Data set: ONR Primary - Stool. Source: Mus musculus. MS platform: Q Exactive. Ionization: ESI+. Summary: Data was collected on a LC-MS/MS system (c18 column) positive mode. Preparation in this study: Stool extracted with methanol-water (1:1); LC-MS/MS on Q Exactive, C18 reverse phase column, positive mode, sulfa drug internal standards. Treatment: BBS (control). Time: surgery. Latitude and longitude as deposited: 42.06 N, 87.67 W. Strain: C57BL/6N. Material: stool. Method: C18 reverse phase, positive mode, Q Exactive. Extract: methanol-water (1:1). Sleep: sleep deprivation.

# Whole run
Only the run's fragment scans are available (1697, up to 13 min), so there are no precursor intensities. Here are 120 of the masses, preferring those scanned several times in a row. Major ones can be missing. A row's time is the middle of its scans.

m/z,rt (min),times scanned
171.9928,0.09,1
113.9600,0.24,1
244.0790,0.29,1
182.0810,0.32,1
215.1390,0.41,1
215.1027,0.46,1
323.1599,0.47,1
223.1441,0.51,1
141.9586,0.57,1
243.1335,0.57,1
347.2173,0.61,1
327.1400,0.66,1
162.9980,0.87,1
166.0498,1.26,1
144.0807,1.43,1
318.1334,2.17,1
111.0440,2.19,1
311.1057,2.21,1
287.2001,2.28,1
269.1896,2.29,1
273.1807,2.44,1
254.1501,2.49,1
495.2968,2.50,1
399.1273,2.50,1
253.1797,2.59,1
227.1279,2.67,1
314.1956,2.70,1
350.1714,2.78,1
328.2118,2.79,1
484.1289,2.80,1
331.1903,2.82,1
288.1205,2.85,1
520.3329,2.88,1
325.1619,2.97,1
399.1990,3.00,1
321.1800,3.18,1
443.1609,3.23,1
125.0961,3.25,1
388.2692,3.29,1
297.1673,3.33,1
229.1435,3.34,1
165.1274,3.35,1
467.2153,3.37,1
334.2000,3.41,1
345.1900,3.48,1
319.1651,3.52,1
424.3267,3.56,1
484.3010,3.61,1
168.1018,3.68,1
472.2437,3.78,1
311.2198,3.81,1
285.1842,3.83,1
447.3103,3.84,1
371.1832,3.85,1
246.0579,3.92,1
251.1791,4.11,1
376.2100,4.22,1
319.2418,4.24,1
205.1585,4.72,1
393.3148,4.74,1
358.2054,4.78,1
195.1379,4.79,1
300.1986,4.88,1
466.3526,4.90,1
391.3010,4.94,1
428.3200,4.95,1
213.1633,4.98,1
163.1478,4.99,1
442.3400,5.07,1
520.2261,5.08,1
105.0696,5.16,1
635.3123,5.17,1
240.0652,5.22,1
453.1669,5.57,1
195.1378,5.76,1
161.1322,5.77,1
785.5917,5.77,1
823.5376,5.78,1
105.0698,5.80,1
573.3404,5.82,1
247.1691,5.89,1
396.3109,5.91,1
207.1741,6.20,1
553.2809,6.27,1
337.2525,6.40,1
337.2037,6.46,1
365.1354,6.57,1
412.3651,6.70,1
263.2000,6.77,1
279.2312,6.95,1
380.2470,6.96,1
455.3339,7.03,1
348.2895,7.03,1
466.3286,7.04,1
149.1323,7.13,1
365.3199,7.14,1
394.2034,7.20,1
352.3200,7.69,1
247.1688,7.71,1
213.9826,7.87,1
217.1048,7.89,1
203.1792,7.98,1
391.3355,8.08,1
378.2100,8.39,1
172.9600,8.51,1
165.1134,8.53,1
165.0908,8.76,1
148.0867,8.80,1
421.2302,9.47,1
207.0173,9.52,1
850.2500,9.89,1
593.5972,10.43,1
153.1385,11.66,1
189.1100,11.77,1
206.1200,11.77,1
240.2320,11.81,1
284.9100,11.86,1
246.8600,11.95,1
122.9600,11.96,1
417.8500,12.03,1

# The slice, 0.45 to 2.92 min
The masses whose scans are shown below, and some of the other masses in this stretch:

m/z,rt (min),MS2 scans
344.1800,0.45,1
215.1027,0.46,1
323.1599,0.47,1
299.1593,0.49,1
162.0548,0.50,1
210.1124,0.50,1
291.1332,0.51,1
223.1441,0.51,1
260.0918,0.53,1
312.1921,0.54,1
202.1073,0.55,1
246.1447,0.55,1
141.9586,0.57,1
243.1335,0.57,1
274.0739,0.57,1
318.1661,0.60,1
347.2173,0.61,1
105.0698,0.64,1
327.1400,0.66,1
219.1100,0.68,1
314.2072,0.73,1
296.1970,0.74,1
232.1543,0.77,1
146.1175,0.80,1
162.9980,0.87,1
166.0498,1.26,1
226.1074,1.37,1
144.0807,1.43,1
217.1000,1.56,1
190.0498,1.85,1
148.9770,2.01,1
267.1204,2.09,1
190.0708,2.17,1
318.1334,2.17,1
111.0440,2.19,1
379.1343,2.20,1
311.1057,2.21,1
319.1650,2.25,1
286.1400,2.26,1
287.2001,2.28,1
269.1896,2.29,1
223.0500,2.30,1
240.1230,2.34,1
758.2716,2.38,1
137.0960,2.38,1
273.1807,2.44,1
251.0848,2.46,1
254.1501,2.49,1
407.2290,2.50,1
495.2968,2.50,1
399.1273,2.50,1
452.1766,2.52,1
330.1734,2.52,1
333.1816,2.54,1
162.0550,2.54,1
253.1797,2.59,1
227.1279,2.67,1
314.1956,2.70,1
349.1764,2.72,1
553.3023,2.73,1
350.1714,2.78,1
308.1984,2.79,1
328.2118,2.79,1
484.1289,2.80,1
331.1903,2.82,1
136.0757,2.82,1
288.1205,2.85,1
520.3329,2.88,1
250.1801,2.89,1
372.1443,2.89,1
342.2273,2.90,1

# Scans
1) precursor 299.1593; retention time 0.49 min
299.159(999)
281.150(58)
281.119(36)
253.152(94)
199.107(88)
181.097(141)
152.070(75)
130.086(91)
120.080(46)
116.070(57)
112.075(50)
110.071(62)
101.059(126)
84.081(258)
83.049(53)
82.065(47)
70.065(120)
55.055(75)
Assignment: The ion is C14H23N2O5+.
Peak assignments: 55.055 C4H7+; 70.065 C4H8N+; 82.065 C5H8N+; 83.049 C5H7O+; 84.081 C5H10N+; 101.059 C5H9O2+ (loss of C9H14N2O3); 112.075 C6H10NO+ (loss of C8H13NO4); 116.070 C5H10NO2+ (loss of C9H13NO3); 120.080 C8H10N+ (loss of C6H13NO5); 130.086 C6H12NO2+ (loss of C8H11NO3); 152.070 C8H10NO2+ (loss of C6H13NO3); 181.097 C9H13N2O2+ (loss of C5H10O3); 199.107 C9H15N2O3+ (loss of C5H8O2); 281.150 C14H21N2O4+ (loss of H2O); 299.159 C14H23N2O5+ precursor

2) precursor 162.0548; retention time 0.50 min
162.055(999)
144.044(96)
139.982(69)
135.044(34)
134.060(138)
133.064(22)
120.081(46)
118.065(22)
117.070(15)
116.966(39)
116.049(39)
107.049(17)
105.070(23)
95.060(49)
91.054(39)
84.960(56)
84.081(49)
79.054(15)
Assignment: Likely formula C9H7NO2 ([M+H]+, ion C9H8NO2+).
Chance of each structure for C9H7NO2 [M+H]+: 0.10 Quinoline-4,8-diol, Oc1ccnc2c(O)cccc12; 0.06 Jineol, Oc1cnc2c(O)cccc2c1; 0.04 3-(2,5-dihydroxyphenyl)prop-2-enenitrile, N#CC=Cc1cc(O)ccc1O; 0.80 none of these
Peak assignments: 79.054 C6H7+ (loss of C3HNO2); 91.054 C7H7+ (loss of C2HNO2); 107.049 C7H7O+ (loss of C2HNO); 116.049 C8H6N+ (loss of CH2O2); 118.065 C8H8N+ (loss of CO2); 134.060 C8H8NO+ (loss of CO); 135.044 C8H7O2+ (loss of HCN); 144.044 C9H6NO+ (loss of H2O); 162.055 C9H8NO2+ precursor

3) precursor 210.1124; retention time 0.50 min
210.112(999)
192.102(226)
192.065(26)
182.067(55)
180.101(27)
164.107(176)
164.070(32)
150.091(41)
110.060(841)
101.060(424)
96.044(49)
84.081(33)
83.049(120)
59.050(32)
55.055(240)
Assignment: The ion is C11H16NO3+.
Peak assignments: 55.055 C4H7+ (loss of C7H9NO3); 83.049 C5H7O+ (loss of C6H9NO2); 96.044 C5H6NO+ (loss of C6H10O2); 101.060 C5H9O2+ (loss of C6H7NO); 110.060 C6H8NO+ (loss of C5H8O2); 150.091 C9H12NO+ (loss of C2H4O2); 164.107 C10H14NO+ (loss of CH2O2); 192.102 C11H14NO2+ (loss of H2O); 210.112 C11H16NO3+ precursor

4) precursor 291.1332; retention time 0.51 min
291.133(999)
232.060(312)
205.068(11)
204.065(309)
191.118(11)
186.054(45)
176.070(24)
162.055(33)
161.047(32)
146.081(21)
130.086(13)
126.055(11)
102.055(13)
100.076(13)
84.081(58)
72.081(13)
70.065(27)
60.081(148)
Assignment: Ion formula probably C15H19N2O4+.
Chance of each structure: 0.15 C[N+](C)(C)CC(=O)Oc1ccc2[nH]cc(CC(=O)O)c2c1 as [M]+ (in silico); 0.05 2-(butanoylamino)-3-(5-hydroxy-1H-indol-3-yl)propanoic acid, CCCC(=O)NC(Cc1c[nH]c2ccc(O)cc12)C(=O)O as [M+H]+; 0.80 none of these
Peak assignments: 60.081 C3H10N+; 70.065 C4H8N+; 72.081 C4H10N+; 84.081 C5H10N+; 100.076 C5H10NO+ (loss of C10H9NO3); 102.055 C4H8NO2+ (loss of C11H11NO2); 130.086 C6H12NO2+ (loss of C9H7NO2); 146.081 C6H12NO3+ (loss of C9H7NO); 161.047 C9H7NO2+•; 162.055 C9H8NO2+ (loss of C6H11NO2); 176.070 C10H10NO2+ (loss of C5H9NO2); 186.054 C11H8NO2+ (loss of C4H11NO2); 204.065 C11H10NO3+ (loss of C4H9NO); 232.060 C12H10NO4+ (loss of C3H9N); 291.133 C15H19N2O4+ precursor

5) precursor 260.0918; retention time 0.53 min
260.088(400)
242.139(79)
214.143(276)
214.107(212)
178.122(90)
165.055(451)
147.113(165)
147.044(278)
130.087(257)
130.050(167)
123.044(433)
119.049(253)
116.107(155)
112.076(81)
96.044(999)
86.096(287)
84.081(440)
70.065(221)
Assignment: Ion formula probably C14H14NO4+.
Chance of each structure for C14H14NO4 [M]+: 0.12 O=C(O)C(Cc1ccc(O)cc1)[n+]1cccc(O)c1 (in silico); 0.88 none of these
Peak assignments: 70.065 C4H8N+ (loss of C10H6O4); 96.044 C5H6NO+ (loss of C9H8O3); 112.076 C6H10NO+ (loss of C8H4O3); 119.049 C8H7O+ (loss of C6H7NO3); 123.044 C7H7O2+ (loss of C7H7NO2); 130.050 C5H8NO3+ (loss of C9H6O); 147.044 C9H7O2+ (loss of C5H7NO2); 165.055 C9H9O3+ (loss of C5H5NO)

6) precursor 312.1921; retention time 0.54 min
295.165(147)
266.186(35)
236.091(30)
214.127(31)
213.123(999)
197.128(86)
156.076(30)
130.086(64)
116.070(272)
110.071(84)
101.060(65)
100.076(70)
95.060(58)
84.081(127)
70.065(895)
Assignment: Likely formula C15H25N3O4 ([M+H]+, ion C15H26N3O4+).
Chance of each structure for C15H25N3O4 [M+H]+: 0.16 NCCCCC(=O)N1CCCC1C(=O)N1CCCC1C(=O)O (in silico); 0.08 Val-pro-pro, CC(C)C(N)C(=O)N1CCCC1C(=O)N1CCCC1C(=O)O; 0.76 none of these
Peak assignments: 70.065 C4H8N+; 84.081 C5H10N+; 95.060 C5H7N2+; 100.076 C5H10NO+; 101.060 C5H9O2+; 110.071 C5H8N3+; 116.070 C5H10NO2+ (loss of C10H16N2O2); 130.086 C6H12NO2+ (loss of C9H14N2O2); 197.128 C10H17N2O2+ (loss of C5H9NO2); 213.123 C10H17N2O3+ (loss of C5H9NO); 295.165 C15H23N2O4+ (loss of NH3)

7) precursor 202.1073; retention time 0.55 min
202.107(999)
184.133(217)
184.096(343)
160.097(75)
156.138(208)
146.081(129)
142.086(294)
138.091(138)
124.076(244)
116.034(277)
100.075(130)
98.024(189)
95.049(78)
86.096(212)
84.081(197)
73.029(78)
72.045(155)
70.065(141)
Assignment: The ion is C9H16NO4+. Class: Organooxygen compounds.
Peak assignments: 70.065 C4H8N+ (loss of C5H8O4); 72.045 C3H6NO+ (loss of C6H10O3); 73.029 C3H5O2+ (loss of C6H11NO2); 84.081 C5H10N+ (loss of C4H6O4); 86.096 C5H12N+ (loss of C4H4O4); 95.049 C6H7O+ (loss of C3H9NO3); 98.024 C4H4NO2+ (loss of C5H12O2); 100.075 C5H10NO+ (loss of C4H6O3); 116.034 C4H6NO3+ (loss of C5H10O); 124.076 C7H10NO+ (loss of C2H6O3); 138.091 C8H12NO+ (loss of CH2O2 + H2O); 142.086 C7H12NO2+ (loss of C2H4O2); 146.081 C6H12NO3+ (loss of C3H4O); 160.097 C7H14NO3+ (loss of C2H2O); 184.096 C9H14NO3+ (loss of H2O); 202.107 C9H16NO4+ precursor

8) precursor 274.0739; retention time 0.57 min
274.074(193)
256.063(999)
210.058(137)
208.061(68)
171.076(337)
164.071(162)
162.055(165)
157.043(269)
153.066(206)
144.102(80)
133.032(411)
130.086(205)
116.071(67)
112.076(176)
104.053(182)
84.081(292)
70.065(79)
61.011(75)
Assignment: Likely formula C11H15NO5S ([M+H]+, ion C11H16NO5S+). Class: Carboxylic acids and derivatives.
Chance of each structure for C11H15NO5S [M+H]+: 0.16 CSCCC(NC(=O)c1ccc(CO)o1)C(=O)O (in silico); 0.84 none of these
Peak assignments: 61.011 C2H5S+; 70.065 C4H8N+; 84.081 C5H10N+ (loss of C6H6O5S); 104.053 C4H10NS+ (loss of C7H6O5); 112.076 C6H10NO+ (loss of C5H6O4S); 116.071 C5H10NO2+ (loss of C6H6O3S); 130.086 C6H12NO2+ (loss of C5H4O3S); 133.032 C5H9O2S+ (loss of C6H7NO3); 144.102 C7H14NO2+ (loss of C4H2O3S); 162.055 C9H8NO2+; 164.071 C9H10NO2+ (loss of C2H6O3S); 208.061 C10H10NO4+; 210.058 C10H12NO2S+ (loss of CH2O2 + H2O); 256.063 C11H14NO4S+ (loss of H2O); 274.074 C11H16NO5S+ precursor

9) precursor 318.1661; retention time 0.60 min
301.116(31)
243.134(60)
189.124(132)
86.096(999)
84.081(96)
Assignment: Likely formula C13H23N3O6 ([M+H]+, ion C13H24N3O6+).
Chance of each structure for C13H23N3O6 [M+H]+: 0.17 gamma-Glu-Leu-Gly, CC(C)CC(NC(=O)CCC(N)C(=O)O)C(=O)NCC(=O)O; 0.83 none of these
Peak assignments: 84.081 C5H10N+; 86.096 C5H12N+; 189.124 C8H17N2O3+ (loss of C5H7NO3); 243.134 C11H19N2O4+ (loss of C2H5NO2)

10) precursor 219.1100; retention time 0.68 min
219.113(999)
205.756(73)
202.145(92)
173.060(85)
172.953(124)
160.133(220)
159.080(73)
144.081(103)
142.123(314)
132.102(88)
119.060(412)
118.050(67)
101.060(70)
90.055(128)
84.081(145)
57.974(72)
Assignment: Low-mass fragments fit 142.123 C8H16NO+, 118.050 C4H8NO3+, 101.060 C5H9O2+, 90.055 C3H8NO2+, 84.081 C5H10N+. Commonly read as 84.081 (lysine or pipecolate immonium), though other structures fit.

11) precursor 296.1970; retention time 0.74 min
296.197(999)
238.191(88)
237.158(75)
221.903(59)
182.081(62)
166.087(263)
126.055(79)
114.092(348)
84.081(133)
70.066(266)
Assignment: Ion formula probably C15H26N3O3+. Another ion of the same compound would help confirm this.
Peak assignments: 70.066 C4H8N+; 84.081 C5H10N+; 114.092 C6H12NO+ (loss of C9H14N2O2); 126.055 C6H8NO2+ (loss of C9H18N2O); 166.087 C9H12NO2+ (loss of C6H14N2O); 182.081 C9H12NO3+ (loss of C6H14N2); 238.191 C13H24N3O+ (loss of C2H2O2); 296.197 C15H26N3O3+ precursor

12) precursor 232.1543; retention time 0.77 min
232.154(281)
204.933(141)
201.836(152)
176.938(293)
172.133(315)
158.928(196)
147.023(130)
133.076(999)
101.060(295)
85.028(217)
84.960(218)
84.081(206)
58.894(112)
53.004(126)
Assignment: Ion formula probably C11H22NO4+. Some main peaks are unassigned, so the spectrum may be mixed.

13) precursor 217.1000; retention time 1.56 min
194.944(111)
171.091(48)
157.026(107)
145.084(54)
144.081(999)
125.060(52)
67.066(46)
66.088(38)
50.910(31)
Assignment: Low-mass fragments fit 125.060 C7H9O2+.

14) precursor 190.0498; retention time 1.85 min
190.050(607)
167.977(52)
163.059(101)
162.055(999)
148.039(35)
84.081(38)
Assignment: [M+H]+ of C10H7NO3, probably Kynurenic acid, O=C(O)c1cc(=O)c2ccccc2[nH]1. Class: Quinolines and derivatives.
Chance of each structure for C10H7NO3 [M+H]+: 0.74 Kynurenic acid, O=C(O)c1cc(=O)c2ccccc2[nH]1; 0.26 none of these
Peak assignments: 162.055 C9H8NO2+ (loss of CO); 190.050 C10H8NO3+ precursor

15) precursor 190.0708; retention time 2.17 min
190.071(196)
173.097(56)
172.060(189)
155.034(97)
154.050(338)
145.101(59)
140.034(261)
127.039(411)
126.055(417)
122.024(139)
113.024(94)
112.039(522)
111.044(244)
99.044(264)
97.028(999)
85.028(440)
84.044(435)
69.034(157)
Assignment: The ion is C7H12NO5+.
Peak assignments: 69.034 C4H5O+ (loss of C3H7NO4); 84.044 C4H6NO+ (loss of C3H6O4); 85.028 C4H5O2+ (loss of C3H7NO3); 97.028 C5H5O2+ (loss of C2H7NO3); 99.044 C5H7O2+ (loss of C2H5NO3); 111.044 C6H7O2+ (loss of CH5NO3); 112.039 C5H6NO2+ (loss of C2H6O3); 113.024 C5H5O3+ (loss of C2H7NO2); 122.024 C6H4NO2+; 126.055 C6H8NO2+ (loss of CH2O2 + H2O); 127.039 C6H7O3+ (loss of CH5NO2); 140.034 C6H6NO3+; 154.050 C7H8NO3+ (loss of 2 H2O); 155.034 C7H7O4+ (loss of H2O + NH3); 172.060 C7H10NO4+ (loss of H2O); 190.071 C7H12NO5+ precursor

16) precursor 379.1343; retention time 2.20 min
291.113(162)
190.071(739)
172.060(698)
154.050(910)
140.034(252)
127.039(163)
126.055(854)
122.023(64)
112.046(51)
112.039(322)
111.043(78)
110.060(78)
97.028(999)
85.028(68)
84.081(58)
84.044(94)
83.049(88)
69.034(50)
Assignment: The ion is C14H23N2O10+.
Peak assignments: 69.034 C4H5O+; 83.049 C5H7O+; 84.044 C4H6NO+; 84.081 C5H10N+; 85.028 C4H5O2+; 97.028 C5H5O2+; 110.060 C6H8NO+; 111.043 C6H7O2+; 112.039 C5H6NO2+; 122.023 C6H4NO2+; 126.055 C6H8NO2+; 127.039 C6H7O3+; 140.034 C6H6NO3+; 154.050 C7H8NO3+; 172.060 C7H10NO4+; 190.071 C7H12NO5+ (loss of C7H11NO5)

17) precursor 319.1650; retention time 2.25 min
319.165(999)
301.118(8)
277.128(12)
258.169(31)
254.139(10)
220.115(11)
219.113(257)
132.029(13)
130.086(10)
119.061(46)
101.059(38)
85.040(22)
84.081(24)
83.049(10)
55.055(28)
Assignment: Ion formula probably C17H23N2O4+. A better scan would help confirm this.
Peak assignments: 55.055 C4H7+; 83.049 C5H7O+; 84.081 C5H10N+; 85.040 C3H5N2O+; 101.059 C5H9O2+; 119.061 C7H7N2+; 130.086 C6H12NO2+ (loss of C11H11NO2); 132.029 C4H6NO4+ (loss of C13H17N); 219.113 C12H15N2O2+ (loss of C5H8O2); 319.165 C17H23N2O4+ precursor

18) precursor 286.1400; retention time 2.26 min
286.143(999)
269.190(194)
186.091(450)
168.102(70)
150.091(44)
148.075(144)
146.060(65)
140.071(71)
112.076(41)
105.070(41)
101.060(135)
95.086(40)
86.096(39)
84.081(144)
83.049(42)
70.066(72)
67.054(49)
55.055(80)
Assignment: Low-mass fragments fit 140.071 C7H10NO2+, 112.076 C6H10NO+, 105.070 C8H9+, 101.060 C5H9O2+, 95.086 C7H11+, 86.096 C5H12N+, 84.081 C5H10N+, 83.049 C5H7O+, 70.066 C4H8N+, 67.054 C5H7+, 55.055 C4H7+. Commonly read as 84.081 (lysine or pipecolate immonium), 70.066 (proline immonium), though other structures fit.

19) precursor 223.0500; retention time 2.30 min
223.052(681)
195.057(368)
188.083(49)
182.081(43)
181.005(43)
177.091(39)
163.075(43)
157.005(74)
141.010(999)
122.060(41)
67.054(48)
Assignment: Likely formula C12H11ClO2 ([M+H]+, ion C12H12ClO2+).
Chance of each structure for C12H11ClO2 [M+H]+: 0.21 6-chloro-2,2-dimethylchromene-3-carbaldehyde, CC1(C)Oc2ccc(Cl)cc2C=C1C=O; 0.06 (2-chlorophenyl)-(5-methylfuran-2-yl)methanol, Cc1ccc(C(O)c2ccccc2Cl)o1; 0.73 none of these
Peak assignments: 67.054 C5H7+ (loss of C7H5ClO2); 141.010 C7H6ClO+ (loss of C5H6O); 157.005 C7H6ClO2+ (loss of C5H6); 163.075 C10H11O2+ (loss of C2HCl); 181.005 C9H6ClO2+ (loss of C3H6); 195.057 C11H12ClO+ (loss of CO); 223.052 C12H12ClO2+ precursor

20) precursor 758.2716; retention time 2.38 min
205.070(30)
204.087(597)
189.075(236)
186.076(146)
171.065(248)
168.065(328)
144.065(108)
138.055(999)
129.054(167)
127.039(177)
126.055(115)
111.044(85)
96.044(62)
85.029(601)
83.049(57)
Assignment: The ion is C30H48NO21+. Class: Organooxygen compounds.
Peak assignments: 83.049 C5H7O+; 85.029 C4H5O2+; 96.044 C5H6NO+; 111.044 C6H7O2+; 126.055 C6H8NO2+; 127.039 C6H7O3+; 129.054 C6H9O3+; 138.055 C7H8NO2+; 144.065 C6H10NO3+; 168.065 C8H10NO3+; 171.065 C8H11O4+; 186.076 C8H12NO4+; 189.075 C8H13O5+; 204.087 C8H14NO5+

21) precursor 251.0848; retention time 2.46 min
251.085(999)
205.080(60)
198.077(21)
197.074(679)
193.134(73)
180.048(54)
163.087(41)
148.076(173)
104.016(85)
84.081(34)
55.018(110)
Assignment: Likely formula C12H14N2O2S ([M+H]+, ion C12H15N2O2S+).
Peak assignments: 55.018 C3H3O+ (loss of C9H12N2OS); 84.081 C5H10N+ (loss of C7H5NO2S); 104.016 C3H6NOS+ (loss of C9H9NO); 148.076 C9H10NO+ (loss of C3H5NOS); 163.087 C9H11N2O+ (loss of C3H4OS); 180.048 C9H10NOS+ (loss of C3H5NO); 197.074 C9H13N2OS+ (loss of C3H2O); 205.080 C11H13N2S+ (loss of CH2O2); 251.085 C12H15N2O2S+ precursor

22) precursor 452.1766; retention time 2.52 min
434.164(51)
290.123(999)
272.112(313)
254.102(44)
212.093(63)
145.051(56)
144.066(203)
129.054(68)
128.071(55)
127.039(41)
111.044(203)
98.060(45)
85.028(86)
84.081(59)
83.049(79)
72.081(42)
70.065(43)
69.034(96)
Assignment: The ion is C18H30NO12+.
Peak assignments: 69.034 C4H5O+; 70.065 C4H8N+; 72.081 C4H10N+; 83.049 C5H7O+; 84.081 C5H10N+; 85.028 C4H5O2+; 98.060 C5H8NO+; 111.044 C6H7O2+; 127.039 C6H7O3+; 128.071 C6H10NO2+; 129.054 C6H9O3+; 144.066 C6H10NO3+; 212.093 C10H14NO4+; 254.102 C12H16NO5+ (loss of C6H14O7); 272.112 C12H18NO6+ (loss of C6H12O6); 290.123 C12H20NO7+ (loss of C6H10O5); 434.164 C18H28NO11+ (loss of H2O)

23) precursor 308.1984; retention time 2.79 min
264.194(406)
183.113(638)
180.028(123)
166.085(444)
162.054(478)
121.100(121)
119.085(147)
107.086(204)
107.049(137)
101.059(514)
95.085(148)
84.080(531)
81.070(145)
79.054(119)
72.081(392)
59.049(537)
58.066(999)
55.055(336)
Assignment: Low-mass fragments fit 121.100 C9H13+, 119.085 C9H11+, 107.086 C8H11+, 95.085 C7H11+, 84.080 C5H10N+, 81.070 C6H9+, 79.054 C6H7+, 72.081 C4H10N+, 59.049 C3H7O+, 58.066 C3H8N+, 55.055 C4H7+. Commonly read as 84.080 (lysine or pipecolate immonium), though other structures fit.

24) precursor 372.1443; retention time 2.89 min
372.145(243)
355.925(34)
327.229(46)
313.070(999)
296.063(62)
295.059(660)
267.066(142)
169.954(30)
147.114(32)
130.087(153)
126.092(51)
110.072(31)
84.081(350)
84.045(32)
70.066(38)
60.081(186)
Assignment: Level 4: C20H21NO6 | [M+H]+.
Peak assignments: 60.081 C3H10N+; 84.081 C5H10N+; 126.092 C7H12NO+; 130.087 C6H12NO2+; 267.066 C16H11O4+ (loss of C4H11NO2); 295.059 C17H11O5+; 313.070 C17H13O6+ (loss of C3H9N); 372.145 C20H22NO6+ precursor

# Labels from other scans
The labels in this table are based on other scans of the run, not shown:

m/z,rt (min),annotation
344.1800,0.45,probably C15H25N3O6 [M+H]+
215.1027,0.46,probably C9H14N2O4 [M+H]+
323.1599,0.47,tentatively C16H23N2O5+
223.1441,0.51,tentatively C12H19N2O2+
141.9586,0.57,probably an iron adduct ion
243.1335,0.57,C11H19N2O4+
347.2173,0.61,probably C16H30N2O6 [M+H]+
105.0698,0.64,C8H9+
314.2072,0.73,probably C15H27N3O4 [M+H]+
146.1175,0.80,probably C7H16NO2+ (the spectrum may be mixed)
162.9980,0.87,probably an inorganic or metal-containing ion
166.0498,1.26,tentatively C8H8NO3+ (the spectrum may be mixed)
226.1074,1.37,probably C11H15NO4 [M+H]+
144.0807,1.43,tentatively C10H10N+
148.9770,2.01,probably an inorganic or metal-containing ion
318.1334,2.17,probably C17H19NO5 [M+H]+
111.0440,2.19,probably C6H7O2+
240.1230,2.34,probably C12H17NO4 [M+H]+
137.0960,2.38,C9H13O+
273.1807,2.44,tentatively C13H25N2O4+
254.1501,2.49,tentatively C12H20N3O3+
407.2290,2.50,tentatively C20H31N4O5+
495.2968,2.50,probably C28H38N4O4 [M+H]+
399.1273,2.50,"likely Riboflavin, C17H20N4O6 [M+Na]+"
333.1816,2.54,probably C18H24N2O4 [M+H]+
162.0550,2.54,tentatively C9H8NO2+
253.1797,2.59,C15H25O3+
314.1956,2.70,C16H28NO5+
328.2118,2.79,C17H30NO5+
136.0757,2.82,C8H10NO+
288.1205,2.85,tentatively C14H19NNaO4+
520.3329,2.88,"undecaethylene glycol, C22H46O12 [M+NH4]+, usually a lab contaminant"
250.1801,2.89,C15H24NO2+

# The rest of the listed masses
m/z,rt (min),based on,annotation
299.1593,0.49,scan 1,C14H23N2O5+
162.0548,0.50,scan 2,probably C9H7NO2 [M+H]+
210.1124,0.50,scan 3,C11H16NO3+
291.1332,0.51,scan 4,tentatively C15H19N2O4+
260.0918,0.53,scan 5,tentatively C14H14NO4+
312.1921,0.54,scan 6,probably C15H25N3O4 [M+H]+
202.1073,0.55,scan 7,C9H16NO4+
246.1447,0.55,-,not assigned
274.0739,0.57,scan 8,probably C11H15NO5S [M+H]+
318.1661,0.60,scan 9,probably C13H23N3O6 [M+H]+
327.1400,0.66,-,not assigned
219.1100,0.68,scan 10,not assigned
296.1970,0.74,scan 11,tentatively C15H26N3O3+
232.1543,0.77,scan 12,tentatively C11H22NO4+ (the spectrum may be mixed)
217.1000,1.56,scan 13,not assigned
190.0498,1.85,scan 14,"likely Kynurenic acid, C10H7NO3 [M+H]+"
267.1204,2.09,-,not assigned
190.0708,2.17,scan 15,C7H12NO5+
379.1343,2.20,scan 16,C14H23N2O10+
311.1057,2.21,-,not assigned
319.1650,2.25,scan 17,tentatively C17H23N2O4+
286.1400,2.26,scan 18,not assigned
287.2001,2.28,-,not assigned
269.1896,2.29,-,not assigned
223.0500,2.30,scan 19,probably C12H11ClO2 [M+H]+
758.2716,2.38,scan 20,C30H48NO21+
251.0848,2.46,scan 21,probably C12H14N2O2S [M+H]+
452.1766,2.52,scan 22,C18H30NO12+
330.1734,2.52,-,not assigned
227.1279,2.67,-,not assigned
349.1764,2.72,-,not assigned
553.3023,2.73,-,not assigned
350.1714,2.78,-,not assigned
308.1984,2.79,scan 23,not assigned
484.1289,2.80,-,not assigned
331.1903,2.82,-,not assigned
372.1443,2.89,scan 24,probably C20H21NO6 [M+H]+
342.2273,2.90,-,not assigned